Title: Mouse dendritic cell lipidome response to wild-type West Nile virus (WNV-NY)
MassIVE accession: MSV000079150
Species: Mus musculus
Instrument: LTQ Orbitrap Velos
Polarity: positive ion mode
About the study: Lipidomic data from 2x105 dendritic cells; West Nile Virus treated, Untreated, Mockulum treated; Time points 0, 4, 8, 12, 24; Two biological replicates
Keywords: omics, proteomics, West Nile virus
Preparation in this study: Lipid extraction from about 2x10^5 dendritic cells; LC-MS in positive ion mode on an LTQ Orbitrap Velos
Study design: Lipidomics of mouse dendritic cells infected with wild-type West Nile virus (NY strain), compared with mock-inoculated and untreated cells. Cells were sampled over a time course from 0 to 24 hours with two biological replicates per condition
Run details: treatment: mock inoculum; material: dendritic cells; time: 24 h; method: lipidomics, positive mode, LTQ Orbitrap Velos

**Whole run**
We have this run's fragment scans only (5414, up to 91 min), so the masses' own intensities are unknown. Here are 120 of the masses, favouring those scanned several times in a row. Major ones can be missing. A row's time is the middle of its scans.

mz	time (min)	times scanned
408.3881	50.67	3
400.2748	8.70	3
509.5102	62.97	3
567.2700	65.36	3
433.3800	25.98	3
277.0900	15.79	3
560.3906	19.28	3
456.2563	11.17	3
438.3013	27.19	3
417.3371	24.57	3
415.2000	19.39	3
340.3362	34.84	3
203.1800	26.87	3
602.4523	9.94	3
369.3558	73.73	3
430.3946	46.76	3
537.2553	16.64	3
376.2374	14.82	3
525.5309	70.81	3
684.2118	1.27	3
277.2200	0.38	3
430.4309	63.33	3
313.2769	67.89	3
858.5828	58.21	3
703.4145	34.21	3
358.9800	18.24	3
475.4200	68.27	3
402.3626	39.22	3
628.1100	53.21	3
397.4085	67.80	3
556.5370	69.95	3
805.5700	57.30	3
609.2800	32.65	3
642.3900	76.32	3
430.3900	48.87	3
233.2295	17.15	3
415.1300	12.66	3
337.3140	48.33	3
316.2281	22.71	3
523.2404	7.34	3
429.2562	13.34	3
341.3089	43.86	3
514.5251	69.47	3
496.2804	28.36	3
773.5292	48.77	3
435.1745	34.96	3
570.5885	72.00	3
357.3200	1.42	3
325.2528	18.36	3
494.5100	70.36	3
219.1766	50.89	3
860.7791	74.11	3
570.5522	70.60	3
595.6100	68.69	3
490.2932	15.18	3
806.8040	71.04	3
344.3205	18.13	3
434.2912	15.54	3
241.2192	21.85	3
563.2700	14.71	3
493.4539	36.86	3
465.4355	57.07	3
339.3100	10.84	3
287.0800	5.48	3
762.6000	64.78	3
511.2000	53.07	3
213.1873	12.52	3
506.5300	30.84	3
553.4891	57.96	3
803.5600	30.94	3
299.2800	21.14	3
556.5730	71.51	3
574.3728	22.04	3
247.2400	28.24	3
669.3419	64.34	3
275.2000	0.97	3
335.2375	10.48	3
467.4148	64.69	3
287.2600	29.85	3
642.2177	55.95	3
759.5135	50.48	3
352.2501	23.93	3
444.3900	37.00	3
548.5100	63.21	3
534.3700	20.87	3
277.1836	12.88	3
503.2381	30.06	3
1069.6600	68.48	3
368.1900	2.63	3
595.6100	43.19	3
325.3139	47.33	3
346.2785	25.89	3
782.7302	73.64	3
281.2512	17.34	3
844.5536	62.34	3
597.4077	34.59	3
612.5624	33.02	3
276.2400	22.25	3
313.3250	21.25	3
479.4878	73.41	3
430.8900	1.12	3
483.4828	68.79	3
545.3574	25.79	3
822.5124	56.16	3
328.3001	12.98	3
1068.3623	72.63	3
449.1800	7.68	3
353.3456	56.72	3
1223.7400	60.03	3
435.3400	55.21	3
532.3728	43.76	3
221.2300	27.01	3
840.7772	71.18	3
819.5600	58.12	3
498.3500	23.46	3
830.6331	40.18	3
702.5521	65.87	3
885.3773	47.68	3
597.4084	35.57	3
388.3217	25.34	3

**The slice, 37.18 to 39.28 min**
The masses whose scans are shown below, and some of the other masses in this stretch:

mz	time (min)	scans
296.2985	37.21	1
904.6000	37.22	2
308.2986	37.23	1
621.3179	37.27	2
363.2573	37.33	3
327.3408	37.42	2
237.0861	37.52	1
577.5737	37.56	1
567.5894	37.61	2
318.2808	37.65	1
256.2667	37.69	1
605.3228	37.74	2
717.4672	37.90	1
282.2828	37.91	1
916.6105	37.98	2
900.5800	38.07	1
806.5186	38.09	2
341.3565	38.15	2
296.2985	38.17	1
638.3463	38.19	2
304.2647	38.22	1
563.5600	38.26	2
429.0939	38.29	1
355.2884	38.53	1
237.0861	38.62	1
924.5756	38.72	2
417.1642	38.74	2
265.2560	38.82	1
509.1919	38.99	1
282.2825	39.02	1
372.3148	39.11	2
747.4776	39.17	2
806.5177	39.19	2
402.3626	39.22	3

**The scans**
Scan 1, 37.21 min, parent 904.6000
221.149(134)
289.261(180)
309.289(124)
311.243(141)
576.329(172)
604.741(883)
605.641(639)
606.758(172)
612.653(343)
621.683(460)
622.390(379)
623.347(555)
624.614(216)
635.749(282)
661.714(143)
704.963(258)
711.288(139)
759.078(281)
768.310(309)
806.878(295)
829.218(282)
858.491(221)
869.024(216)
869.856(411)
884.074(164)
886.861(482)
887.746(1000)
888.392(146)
Best ion formula, uncertain: C47H87NO13P+. Some main peaks are unassigned, so the spectrum may be mixed.

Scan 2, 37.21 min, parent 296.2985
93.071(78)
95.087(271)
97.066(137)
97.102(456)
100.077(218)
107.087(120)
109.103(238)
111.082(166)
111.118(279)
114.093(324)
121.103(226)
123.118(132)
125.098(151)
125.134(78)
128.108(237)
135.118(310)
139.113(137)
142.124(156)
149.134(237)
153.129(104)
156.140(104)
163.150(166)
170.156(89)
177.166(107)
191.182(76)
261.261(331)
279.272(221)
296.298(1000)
Likely formula C19H37NO ([M+H]+, ion C19H38NO+). (p = 0.88).
Annotated peaks:
  93.071: C7H9+
  95.087: C7H11+
  97.066: C6H9O+
  97.102: C7H13+
  100.077: C5H10NO+
  107.087: C8H11+
  109.103: C8H13+
  111.082: C7H11O+
  111.118: C8H15+
  114.093: C6H12NO+
  121.103: C9H13+
  123.118: C9H15+
  125.098: C8H13O+
  125.134: C9H17+
  128.108: C7H14NO+
  135.118: C10H15+
  139.113: C9H15O+
  142.124: C8H16NO+
  149.134: C11H17+
  153.129: C10H17O+
  156.140: C9H18NO+
  170.156: C10H20NO+
  261.261: C19H33+
  279.272: C19H35O+
  296.298: C19H38NO+ (precursor)

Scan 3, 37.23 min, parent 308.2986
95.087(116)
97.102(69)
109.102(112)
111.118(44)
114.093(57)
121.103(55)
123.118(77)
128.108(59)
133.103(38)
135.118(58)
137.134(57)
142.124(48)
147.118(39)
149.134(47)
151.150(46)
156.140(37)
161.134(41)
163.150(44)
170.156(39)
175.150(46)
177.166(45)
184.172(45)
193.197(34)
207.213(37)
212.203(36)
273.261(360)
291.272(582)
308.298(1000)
Probably FA 20:2 amide, C20H37NO, as [M+H]+. (p = 0.88).
Annotated peaks:
  95.087: C7H11+
  97.102: C7H13+
  109.102: C8H13+
  111.118: C8H15+
  114.093: C6H12NO+
  121.103: C9H13+
  123.118: C9H15+
  128.108: C7H14NO+
  133.103: C10H13+
  135.118: C10H15+
  137.134: C10H17+
  142.124: C8H16NO+
  147.118: C11H15+
  149.134: C11H17+
  151.150: C11H19+
  156.140: C9H18NO+
  161.134: C12H17+
  163.150: C12H19+
  170.156: C10H20NO+
  177.166: C13H21+
  184.172: C11H22NO+
  193.197: C14H25+
  207.213: C15H27+
  212.203: C13H26NO+
  273.261: C20H33+
  291.272: C20H35O+
  308.298: C20H38NO+ (precursor)

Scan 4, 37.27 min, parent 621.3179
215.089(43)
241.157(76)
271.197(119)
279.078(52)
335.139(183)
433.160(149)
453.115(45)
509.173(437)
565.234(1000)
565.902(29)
Composition C33H51O7P2+; not identified further. This scan alone may not settle the call. Some main peaks are unassigned, so the spectrum may be mixed.

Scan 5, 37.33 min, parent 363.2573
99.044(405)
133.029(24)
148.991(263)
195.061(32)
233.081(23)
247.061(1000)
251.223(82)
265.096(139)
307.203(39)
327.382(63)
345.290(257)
Composition C22H35O4+; not identified further. This scan alone may not settle the call. Some main peaks are unassigned, so the spectrum may be mixed.

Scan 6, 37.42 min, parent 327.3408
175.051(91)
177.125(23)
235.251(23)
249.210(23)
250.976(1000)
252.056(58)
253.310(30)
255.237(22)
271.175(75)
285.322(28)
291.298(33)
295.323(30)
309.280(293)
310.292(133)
Best ion formula, uncertain: C20H43N2O+. This scan alone may not settle the call. Some main peaks are unassigned, so the spectrum may be mixed.

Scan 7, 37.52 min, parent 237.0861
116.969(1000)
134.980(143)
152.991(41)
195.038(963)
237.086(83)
Probably not a sample metabolite as such: calcium adduct ion, CaC8H21O3S+. (p = 0.93)

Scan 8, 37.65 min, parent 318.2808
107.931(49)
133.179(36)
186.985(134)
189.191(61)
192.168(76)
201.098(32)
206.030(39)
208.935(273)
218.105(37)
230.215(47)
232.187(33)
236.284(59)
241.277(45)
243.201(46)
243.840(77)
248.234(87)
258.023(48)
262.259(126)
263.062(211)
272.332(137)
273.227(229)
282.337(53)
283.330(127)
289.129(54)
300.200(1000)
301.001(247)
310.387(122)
Best ion formula, uncertain: C21H36NO+. This scan alone may not settle the call. Some main peaks are unassigned, so the spectrum may be mixed.

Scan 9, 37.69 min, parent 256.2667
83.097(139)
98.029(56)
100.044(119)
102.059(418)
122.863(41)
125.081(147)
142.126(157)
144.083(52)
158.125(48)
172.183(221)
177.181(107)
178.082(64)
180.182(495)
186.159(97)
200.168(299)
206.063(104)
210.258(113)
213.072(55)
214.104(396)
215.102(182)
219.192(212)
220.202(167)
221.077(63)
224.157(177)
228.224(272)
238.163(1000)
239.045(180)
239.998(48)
Best ion formula, uncertain: C16H34NO+. This scan alone may not settle the call. Some main peaks are unassigned, so the spectrum may be mixed.

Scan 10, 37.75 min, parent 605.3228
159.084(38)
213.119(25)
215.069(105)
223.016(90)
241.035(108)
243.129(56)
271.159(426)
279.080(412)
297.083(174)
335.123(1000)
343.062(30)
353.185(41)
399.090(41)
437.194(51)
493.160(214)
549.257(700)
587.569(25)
Composition C33H51O6P2+; not identified further. This scan alone may not settle the call.

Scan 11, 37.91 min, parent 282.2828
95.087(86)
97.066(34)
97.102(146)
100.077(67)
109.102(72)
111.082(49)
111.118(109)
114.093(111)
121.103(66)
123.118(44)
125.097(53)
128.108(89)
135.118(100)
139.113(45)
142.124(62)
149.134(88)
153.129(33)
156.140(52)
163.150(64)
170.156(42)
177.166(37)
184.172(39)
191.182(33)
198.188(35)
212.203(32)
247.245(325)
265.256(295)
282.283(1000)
Tentatively the lipid FA 18:1 amide (C18H35NO, [M+H]+). (p = 0.50).
Annotated peaks:
  95.087: C7H11+
  97.066: C6H9O+
  97.102: C7H13+
  100.077: C5H10NO+
  109.102: C8H13+
  111.082: C7H11O+
  111.118: C8H15+
  114.093: C6H12NO+
  121.103: C9H13+
  123.118: C9H15+
  125.097: C8H13O+
  128.108: C7H14NO+
  135.118: C10H15+
  139.113: C9H15O+
  142.124: C8H16NO+
  149.134: C11H17+
  153.129: C10H17O+
  156.140: C9H18NO+
  170.156: C10H20NO+
  184.172: C11H22NO+
  198.188: C12H24NO+
  212.203: C13H26NO+
  247.245: C18H31+
  265.256: C18H33O+
  282.283: C18H36NO+ (precursor)

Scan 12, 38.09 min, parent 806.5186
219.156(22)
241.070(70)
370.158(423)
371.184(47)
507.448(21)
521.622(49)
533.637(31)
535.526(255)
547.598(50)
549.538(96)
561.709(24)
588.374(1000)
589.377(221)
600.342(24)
Likely formula C48H69N3O6 ([M+Na]+, ion C48H69N3NaO6+). (p = 0.75). Class: Benzene and substituted derivatives. This scan alone may not settle the call.
Annotated peaks:
  370.158: C21H21N3NaO2+
  371.184: C29H23+

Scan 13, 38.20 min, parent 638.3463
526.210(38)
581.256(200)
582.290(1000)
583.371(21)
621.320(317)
Best ion formula, uncertain: C33H54NO7P2+. This ion alone may not settle the call.

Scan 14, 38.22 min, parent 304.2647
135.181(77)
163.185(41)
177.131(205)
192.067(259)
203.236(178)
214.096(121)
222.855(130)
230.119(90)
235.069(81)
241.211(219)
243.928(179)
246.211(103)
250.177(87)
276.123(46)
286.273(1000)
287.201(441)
Composition C18H35NNaO+; not identified further. This ion alone may not settle the call. Some main peaks are unassigned, so the spectrum may be mixed.

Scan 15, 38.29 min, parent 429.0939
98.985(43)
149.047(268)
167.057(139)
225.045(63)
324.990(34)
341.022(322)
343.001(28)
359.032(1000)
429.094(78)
Likely siloxane background ion. (p = 0.95)

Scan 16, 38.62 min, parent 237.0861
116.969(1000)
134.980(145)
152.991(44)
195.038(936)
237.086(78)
Probably not a sample metabolite as such: calcium adduct ion, CaC8H21O3S+. (p = 0.93)

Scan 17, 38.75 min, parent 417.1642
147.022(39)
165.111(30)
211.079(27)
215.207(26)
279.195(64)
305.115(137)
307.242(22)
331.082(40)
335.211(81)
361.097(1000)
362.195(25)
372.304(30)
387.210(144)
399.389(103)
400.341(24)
Composition C19H31O6P2+; not identified further. This scan alone may not settle the call.

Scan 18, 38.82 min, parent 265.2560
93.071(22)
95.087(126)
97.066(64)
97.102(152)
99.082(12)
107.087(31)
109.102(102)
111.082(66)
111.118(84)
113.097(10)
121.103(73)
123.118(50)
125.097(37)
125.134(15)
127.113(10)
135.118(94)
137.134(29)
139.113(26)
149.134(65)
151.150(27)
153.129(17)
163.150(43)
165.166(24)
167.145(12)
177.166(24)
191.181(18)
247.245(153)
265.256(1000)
Composition C18H33O+; not identified further. (p = 1.00). Class: Fatty Acyls.
Annotated peaks:
  93.071: C7H9+
  95.087: C7H11+
  97.066: C6H9O+
  97.102: C7H13+
  99.082: C6H11O+
  107.087: C8H11+
  109.102: C8H13+
  111.082: C7H11O+
  111.118: C8H15+
  113.097: C7H13O+
  121.103: C9H13+
  123.118: C9H15+
  125.097: C8H13O+
  125.134: C9H17+
  127.113: C8H15O+
  135.118: C10H15+
  137.134: C10H17+
  139.113: C9H15O+
  149.134: C11H17+
  151.150: C11H19+
  153.129: C10H17O+
  163.150: C12H19+
  165.166: C12H21+
  167.145: C11H19O+
  177.166: C13H21+
  191.181: C14H23+
  247.245: C18H31+
  265.256: C18H33O+ (precursor)

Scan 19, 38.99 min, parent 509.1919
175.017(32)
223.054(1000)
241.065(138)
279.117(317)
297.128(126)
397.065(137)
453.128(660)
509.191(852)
Likely metal adduct ion. (p = 0.66)

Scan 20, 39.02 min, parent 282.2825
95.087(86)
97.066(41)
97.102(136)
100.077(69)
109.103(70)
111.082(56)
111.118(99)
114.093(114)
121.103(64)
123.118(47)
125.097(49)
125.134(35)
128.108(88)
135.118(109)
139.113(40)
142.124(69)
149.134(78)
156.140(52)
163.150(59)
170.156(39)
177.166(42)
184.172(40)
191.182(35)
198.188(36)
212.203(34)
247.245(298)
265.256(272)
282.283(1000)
Tentatively the lipid FA 18:1 amide (C18H35NO, [M+H]+). (p = 0.50).
Annotated peaks:
  95.087: C7H11+
  97.066: C6H9O+
  97.102: C7H13+
  100.077: C5H10NO+
  109.103: C8H13+
  111.082: C7H11O+
  111.118: C8H15+
  114.093: C6H12NO+
  121.103: C9H13+
  123.118: C9H15+
  125.097: C8H13O+
  125.134: C9H17+
  128.108: C7H14NO+
  135.118: C10H15+
  139.113: C9H15O+
  142.124: C8H16NO+
  149.134: C11H17+
  156.140: C9H18NO+
  170.156: C10H20NO+
  184.172: C11H22NO+
  198.188: C12H24NO+
  212.203: C13H26NO+
  247.245: C18H31+
  265.256: C18H33O+
  282.283: C18H36NO+ (precursor)

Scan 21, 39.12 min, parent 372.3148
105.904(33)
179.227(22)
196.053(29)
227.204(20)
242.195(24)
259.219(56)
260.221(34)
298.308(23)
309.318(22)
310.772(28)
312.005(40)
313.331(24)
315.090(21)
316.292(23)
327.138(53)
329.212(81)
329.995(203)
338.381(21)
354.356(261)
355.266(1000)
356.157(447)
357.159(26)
Best ion formula, uncertain: C21H42NO4+. This scan alone may not settle the call. Some main peaks are unassigned, so the spectrum may be mixed.

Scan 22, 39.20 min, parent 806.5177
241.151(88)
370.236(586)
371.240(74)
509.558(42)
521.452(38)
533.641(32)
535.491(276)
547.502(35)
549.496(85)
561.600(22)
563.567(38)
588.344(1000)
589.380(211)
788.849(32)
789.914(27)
Best ion formula, uncertain: C48H69N3NaO6+. This scan alone may not settle the call.

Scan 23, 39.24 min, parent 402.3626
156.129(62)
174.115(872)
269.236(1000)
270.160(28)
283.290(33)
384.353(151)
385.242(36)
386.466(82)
Likely formula C23H47NO4 ([M+H]+, ion C23H48NO4+). This scan alone may not settle the call. (p = 0.88).
Annotated peaks:
  174.115: C8H16NO3+
  384.353: C23H46NO3+

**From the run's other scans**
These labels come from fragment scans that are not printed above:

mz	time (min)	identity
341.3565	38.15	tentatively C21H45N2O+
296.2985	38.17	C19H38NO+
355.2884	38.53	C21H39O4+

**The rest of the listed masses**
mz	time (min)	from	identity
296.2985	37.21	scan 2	probably C19H37NO [M+H]+
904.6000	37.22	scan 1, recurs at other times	tentatively C47H87NO13P+ (the spectrum may be mixed) (perhaps background, or a peak's tail)
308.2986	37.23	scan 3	likely FA 20:2 amide, C20H37NO [M+H]+
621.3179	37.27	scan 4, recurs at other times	probably C33H51O7P2+ (the spectrum may be mixed) (perhaps background, or a peak's tail)
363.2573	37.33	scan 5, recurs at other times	probably C22H35O4+ (the spectrum may be mixed) (perhaps background, or a peak's tail)
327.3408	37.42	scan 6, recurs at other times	tentatively C20H43N2O+ (the spectrum may be mixed) (perhaps background, or a peak's tail)
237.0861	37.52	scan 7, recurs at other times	probably a calcium adduct ion (perhaps background, or a peak's tail)
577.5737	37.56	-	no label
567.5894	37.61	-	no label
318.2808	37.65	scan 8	tentatively C21H36NO+ (the spectrum may be mixed)
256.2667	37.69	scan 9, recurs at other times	tentatively C16H34NO+ (the spectrum may be mixed) (perhaps background, or a peak's tail)
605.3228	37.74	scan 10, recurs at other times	probably C33H51O6P2+ (perhaps background, or a peak's tail)
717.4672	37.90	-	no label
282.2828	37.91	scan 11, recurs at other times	tentatively FA 18:1 amide, C18H35NO [M+H]+, usually a lab contaminant (perhaps background, or a peak's tail)
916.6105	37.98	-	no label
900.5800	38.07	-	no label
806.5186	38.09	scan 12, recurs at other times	probably C48H69N3O6 [M+Na]+ (perhaps background, or a peak's tail)
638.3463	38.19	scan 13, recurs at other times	tentatively C33H54NO7P2+ (perhaps background, or a peak's tail)
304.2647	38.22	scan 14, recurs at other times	probably C18H35NNaO+ (the spectrum may be mixed) (perhaps background, or a peak's tail)
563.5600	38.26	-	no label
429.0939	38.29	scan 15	probably a siloxane background ion
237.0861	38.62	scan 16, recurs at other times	probably a calcium adduct ion (perhaps background, or a peak's tail)
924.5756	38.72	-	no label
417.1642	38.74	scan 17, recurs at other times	probably C19H31O6P2+ (perhaps background, or a peak's tail)
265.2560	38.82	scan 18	C18H33O+
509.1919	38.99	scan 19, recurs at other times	probably a metal adduct ion (perhaps background, or a peak's tail)
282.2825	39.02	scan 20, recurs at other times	tentatively FA 18:1 amide, C18H35NO [M+H]+, usually a lab contaminant (perhaps background, or a peak's tail)
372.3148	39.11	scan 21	tentatively C21H42NO4+ (the spectrum may be mixed)
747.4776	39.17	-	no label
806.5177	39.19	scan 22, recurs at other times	tentatively C48H69N3NaO6+ (perhaps background, or a peak's tail)
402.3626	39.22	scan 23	probably C23H47NO4 [M+H]+